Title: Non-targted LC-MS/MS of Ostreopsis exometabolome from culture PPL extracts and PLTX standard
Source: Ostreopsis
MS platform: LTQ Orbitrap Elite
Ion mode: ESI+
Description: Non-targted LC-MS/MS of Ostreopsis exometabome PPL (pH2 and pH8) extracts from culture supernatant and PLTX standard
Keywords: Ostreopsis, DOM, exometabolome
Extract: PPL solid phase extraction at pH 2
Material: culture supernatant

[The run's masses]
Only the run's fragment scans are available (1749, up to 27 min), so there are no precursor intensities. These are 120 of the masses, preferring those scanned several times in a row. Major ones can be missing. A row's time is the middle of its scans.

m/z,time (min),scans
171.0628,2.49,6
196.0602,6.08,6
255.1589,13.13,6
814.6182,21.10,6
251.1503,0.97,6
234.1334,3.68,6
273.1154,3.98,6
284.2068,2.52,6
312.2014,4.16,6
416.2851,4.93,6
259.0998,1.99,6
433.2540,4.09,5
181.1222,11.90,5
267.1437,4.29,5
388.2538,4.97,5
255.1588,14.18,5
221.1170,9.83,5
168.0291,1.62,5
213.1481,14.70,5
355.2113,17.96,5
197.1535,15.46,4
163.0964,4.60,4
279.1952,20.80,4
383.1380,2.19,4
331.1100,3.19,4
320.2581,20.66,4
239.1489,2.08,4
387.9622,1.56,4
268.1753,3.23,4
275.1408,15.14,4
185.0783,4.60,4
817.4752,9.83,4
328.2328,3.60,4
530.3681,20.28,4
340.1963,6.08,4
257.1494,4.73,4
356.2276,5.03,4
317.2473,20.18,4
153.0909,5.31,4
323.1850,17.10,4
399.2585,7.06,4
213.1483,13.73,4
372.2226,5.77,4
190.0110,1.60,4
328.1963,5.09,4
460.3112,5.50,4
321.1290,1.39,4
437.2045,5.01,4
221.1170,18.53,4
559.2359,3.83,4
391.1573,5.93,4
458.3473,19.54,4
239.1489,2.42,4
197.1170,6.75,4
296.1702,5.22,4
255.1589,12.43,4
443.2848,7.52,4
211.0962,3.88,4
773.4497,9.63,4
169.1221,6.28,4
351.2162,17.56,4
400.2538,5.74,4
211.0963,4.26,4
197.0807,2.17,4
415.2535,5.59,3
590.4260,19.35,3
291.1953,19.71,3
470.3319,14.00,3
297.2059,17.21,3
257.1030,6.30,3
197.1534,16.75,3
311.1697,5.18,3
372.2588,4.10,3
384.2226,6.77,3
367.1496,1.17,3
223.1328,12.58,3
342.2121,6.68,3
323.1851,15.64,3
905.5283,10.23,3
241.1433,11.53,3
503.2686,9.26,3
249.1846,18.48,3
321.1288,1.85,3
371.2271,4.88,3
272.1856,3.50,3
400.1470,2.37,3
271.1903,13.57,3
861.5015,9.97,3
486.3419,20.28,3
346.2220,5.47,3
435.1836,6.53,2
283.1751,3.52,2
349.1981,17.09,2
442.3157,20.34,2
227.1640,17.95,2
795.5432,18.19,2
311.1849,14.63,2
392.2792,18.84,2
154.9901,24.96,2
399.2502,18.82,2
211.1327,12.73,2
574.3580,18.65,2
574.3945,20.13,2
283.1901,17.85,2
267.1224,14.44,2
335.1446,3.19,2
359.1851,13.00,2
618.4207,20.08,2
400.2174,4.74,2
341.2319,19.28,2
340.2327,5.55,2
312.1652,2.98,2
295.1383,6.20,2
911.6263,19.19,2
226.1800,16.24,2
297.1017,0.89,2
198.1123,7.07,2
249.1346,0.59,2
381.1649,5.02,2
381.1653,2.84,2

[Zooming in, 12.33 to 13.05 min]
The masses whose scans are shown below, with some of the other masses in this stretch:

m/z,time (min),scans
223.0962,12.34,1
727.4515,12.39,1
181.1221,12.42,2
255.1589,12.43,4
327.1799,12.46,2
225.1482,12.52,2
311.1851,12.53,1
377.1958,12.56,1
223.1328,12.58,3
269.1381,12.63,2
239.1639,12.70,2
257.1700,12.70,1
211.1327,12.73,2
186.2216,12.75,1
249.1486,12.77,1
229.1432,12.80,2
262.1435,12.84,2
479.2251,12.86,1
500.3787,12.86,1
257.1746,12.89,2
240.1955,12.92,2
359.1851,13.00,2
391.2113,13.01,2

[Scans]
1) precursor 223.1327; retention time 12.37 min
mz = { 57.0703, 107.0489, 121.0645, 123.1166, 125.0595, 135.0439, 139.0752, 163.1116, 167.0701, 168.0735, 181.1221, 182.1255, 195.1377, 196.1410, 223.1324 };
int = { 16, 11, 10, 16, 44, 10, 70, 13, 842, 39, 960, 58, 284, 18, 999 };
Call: Neutral losses: CO to 195.1377, C2H2O to 181.1221, C4H8 to 167.0701. Likely formula C13H18O3 ([M+H]+, ion C13H19O3+). Confidence 0.73.

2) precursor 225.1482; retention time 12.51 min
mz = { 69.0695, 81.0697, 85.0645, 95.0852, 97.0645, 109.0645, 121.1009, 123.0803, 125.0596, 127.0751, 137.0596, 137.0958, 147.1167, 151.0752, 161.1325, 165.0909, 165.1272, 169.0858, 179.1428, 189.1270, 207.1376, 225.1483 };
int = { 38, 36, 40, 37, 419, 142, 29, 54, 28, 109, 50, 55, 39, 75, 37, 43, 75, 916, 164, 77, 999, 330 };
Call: Likely formula C13H20O3 ([M+H]+, ion C13H21O3+). Confidence 0.97.

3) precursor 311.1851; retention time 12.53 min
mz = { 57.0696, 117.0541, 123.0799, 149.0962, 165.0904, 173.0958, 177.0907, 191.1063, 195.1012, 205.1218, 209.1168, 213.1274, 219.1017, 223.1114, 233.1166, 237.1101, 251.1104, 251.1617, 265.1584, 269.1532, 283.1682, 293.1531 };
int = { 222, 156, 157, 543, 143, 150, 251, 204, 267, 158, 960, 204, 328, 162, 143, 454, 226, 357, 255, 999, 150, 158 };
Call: Best ion formula, uncertain: C17H27O5+. Confidence 0.82.

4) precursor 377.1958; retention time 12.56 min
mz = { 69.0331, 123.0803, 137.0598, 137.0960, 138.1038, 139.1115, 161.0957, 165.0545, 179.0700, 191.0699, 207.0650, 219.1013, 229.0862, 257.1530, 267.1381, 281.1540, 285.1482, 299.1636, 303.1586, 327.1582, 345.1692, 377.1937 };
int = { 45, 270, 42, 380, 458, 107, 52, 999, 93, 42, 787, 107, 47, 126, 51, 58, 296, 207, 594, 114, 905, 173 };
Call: The ion is C21H29O6+. Confidence 0.99.

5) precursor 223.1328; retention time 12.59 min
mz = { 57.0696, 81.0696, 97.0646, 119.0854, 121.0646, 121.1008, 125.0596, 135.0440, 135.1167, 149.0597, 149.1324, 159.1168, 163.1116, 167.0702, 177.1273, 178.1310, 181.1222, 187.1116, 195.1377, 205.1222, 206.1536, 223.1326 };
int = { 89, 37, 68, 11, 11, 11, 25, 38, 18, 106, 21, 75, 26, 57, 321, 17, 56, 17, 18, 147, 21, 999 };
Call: The ion is C13H19O3+. Confidence 1.00.

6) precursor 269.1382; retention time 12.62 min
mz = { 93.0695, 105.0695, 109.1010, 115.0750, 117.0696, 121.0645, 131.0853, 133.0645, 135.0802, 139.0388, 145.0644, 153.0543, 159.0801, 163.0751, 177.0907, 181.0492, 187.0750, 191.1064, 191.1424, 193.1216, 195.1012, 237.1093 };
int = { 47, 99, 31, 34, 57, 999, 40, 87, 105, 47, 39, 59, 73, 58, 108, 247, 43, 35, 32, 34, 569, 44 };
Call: Likely formula C14H20O5 ([M+H]+, ion C14H21O5+). Confidence 0.89.

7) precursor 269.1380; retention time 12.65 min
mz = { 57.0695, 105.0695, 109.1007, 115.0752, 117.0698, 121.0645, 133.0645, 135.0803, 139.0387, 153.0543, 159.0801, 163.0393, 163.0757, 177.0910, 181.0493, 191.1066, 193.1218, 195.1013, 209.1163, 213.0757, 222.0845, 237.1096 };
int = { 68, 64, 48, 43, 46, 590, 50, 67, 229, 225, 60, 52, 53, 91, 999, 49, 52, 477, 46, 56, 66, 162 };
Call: Best ion formula, uncertain: C14H21O5+. The call may need more than this one scan. Confidence 0.78.

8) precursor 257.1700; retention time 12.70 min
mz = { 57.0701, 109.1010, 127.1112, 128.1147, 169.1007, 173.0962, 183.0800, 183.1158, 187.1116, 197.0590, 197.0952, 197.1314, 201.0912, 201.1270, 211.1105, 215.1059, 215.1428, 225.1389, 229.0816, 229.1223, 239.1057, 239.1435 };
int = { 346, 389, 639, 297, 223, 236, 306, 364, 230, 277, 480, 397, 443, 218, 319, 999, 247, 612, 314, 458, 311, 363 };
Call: By mass alone: 109.1010 C8H13+, 57.0701 C4H9+.

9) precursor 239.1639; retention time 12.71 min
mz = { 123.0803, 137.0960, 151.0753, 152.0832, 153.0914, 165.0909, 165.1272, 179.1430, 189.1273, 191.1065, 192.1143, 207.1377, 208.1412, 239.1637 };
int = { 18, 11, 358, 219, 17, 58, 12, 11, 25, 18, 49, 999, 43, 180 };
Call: The ion is C14H23O3+. Confidence 0.99.

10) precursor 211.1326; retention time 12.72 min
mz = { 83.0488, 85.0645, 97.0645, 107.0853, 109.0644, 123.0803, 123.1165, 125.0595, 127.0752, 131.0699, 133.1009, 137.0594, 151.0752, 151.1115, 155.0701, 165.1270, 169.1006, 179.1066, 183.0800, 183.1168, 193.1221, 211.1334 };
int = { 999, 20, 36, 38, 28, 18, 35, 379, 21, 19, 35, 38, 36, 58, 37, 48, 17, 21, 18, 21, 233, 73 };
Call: The ion is C12H19O3+. Confidence 1.00.

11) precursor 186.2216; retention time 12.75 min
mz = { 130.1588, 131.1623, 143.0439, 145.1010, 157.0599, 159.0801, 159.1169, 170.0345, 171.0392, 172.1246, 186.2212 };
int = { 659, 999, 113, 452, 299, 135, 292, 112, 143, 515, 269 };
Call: Neutral losses: C4H8 to 130.1588. The ion is C12H28N+. Some main peaks are unassigned, so the spectrum may be mixed.

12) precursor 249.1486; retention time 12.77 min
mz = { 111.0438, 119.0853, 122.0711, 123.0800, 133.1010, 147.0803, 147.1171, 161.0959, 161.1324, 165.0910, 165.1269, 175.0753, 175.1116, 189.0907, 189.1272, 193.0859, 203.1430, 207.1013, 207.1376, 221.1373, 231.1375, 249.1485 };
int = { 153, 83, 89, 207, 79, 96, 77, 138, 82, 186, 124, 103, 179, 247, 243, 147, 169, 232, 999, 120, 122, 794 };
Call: Neutral losses: C2H2O to 207.1376, C3H6 to 207.1013, CH2O2 to 203.1430, C2H4O2 to 189.1272. The ion is C15H21O3+. This scan alone may not settle the call. Confidence 0.95.

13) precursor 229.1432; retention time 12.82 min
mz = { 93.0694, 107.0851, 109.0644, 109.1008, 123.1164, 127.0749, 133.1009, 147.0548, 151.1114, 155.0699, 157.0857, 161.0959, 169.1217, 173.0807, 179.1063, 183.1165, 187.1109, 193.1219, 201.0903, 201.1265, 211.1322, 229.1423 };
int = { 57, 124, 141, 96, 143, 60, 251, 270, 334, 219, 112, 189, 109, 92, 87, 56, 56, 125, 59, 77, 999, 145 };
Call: Likely formula C12H20O4 ([M+H]+, ion C12H21O4+). Confidence 0.96.

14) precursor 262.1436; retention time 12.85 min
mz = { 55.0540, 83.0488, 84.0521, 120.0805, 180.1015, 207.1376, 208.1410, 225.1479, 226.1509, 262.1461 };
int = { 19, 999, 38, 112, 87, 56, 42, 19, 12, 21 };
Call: The ion is C15H20NO3+. Confidence 1.00. Likely class: Carboxylic acids and derivatives.

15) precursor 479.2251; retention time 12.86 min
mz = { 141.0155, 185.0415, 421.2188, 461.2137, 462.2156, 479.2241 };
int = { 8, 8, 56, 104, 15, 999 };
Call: Likely formula C23H36O9 ([M+Na]+, ion C23H36NaO9+). Confidence 0.87.

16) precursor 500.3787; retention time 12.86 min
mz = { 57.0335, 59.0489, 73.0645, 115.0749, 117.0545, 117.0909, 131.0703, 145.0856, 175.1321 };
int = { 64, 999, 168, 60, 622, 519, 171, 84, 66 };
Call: Likely PPG (8), CC(O)COC(C)COC(C)COC(C)COC(C)COC(C)COC(C)COC(C)CO (C24H50O9, [M+NH4]+). Confidence 0.75.
Structure candidates for C24H50O9 [M+NH4]+, most likely first:
  PPG (8), CC(O)COC(C)COC(C)COC(C)COC(C)COC(C)COC(C)COC(C)CO, p=0.75
  CC(O)COCC(C)OC(C)(C)OC(C)COCC(C)OC(C)(C)OC(C)COCC(C)O, p=0.05
  none of these, p=0.20

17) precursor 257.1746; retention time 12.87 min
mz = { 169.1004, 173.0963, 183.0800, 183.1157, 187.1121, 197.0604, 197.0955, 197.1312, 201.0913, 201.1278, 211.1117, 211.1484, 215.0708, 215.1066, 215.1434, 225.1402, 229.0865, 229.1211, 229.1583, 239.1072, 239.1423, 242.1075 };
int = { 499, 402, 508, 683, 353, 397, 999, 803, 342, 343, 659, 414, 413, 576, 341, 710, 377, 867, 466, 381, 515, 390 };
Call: Best ion formula, uncertain: C14H25O4+. This ion alone may not settle the call.

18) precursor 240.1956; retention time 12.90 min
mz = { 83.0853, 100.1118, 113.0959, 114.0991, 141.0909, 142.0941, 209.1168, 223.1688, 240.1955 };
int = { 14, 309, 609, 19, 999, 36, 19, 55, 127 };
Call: Likely formula C14H25NO2 ([M+H]+, ion C14H26NO2+). Confidence 0.96.

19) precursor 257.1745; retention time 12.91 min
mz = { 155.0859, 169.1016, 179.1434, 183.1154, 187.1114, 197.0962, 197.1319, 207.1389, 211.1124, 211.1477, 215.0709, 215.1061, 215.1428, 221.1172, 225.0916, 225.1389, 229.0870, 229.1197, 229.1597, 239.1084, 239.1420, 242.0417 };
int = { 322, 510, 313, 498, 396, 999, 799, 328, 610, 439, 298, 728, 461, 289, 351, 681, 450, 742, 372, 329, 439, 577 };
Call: Best ion formula, uncertain: C14H25O4+. The call may need more than this one scan.

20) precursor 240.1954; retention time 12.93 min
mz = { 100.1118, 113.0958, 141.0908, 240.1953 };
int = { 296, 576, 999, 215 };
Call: Likely formula C14H25NO2 ([M+H]+, ion C14H26NO2+). Confidence 0.96.

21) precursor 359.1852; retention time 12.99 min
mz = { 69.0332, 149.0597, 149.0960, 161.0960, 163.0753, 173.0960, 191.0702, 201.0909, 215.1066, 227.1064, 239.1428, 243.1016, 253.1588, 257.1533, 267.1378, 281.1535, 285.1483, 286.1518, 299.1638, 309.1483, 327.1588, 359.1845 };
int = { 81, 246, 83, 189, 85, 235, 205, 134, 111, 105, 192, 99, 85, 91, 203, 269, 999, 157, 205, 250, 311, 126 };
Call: The ion is C21H27O5+. Confidence 1.00.

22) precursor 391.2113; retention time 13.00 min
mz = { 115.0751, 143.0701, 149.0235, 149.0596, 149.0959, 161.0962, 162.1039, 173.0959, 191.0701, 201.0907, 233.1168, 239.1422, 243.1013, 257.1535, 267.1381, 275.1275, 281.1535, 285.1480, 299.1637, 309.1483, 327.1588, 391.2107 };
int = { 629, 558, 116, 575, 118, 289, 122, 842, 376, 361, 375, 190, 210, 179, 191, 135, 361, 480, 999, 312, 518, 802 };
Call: The ion is C22H31O6+. Confidence 0.94.

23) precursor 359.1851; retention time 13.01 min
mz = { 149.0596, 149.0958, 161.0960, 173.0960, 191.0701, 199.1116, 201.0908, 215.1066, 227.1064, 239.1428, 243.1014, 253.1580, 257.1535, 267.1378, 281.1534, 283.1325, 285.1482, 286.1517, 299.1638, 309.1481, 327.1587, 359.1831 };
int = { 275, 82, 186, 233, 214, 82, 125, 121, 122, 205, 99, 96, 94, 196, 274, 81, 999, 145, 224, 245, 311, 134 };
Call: The ion is C21H27O5+. Confidence 1.00.

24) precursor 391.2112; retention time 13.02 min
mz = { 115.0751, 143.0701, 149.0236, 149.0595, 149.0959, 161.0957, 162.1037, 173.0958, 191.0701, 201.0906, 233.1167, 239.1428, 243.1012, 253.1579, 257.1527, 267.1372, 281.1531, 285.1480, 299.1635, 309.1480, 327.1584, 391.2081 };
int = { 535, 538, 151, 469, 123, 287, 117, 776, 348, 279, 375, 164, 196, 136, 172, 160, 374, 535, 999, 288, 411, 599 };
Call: By mass alone: 149.0959 C10H13O+, 143.0701 C7H11O3+, 115.0751 C6H11O2+. Ranked ion formulas (unconfirmed): C22H31O6+, score 0.89.

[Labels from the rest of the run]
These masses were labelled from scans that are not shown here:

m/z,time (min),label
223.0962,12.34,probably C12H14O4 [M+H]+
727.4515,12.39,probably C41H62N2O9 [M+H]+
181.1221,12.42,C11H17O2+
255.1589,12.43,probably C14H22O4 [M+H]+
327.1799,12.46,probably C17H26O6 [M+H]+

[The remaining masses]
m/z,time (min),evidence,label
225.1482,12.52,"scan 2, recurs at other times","probably C13H20O3 [M+H]+ (perhaps background, or a peak's tail)"
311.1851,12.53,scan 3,tentatively C17H27O5+
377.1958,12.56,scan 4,C21H29O6+
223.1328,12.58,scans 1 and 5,probably C13H18O3 [M+H]+
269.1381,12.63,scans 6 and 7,probably C14H20O5 [M+H]+
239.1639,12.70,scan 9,C14H23O3+
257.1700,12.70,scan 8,unknown
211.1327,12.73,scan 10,C12H19O3+
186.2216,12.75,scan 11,probably C12H28N+ (the spectrum may be mixed)
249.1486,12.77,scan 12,probably C15H21O3+
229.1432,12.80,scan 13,probably C12H20O4 [M+H]+
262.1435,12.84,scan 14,C15H20NO3+
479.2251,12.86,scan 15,probably C23H36O9 [M+Na]+
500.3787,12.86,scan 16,"likely PPG (8), C24H50O9 [M+NH4]+, usually a lab contaminant"
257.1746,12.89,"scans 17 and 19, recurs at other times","tentatively C14H25O4+ (perhaps background, or a peak's tail)"
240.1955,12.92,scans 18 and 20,probably C14H25NO2 [M+H]+
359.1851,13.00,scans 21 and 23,C21H27O5+
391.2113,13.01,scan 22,C22H31O6+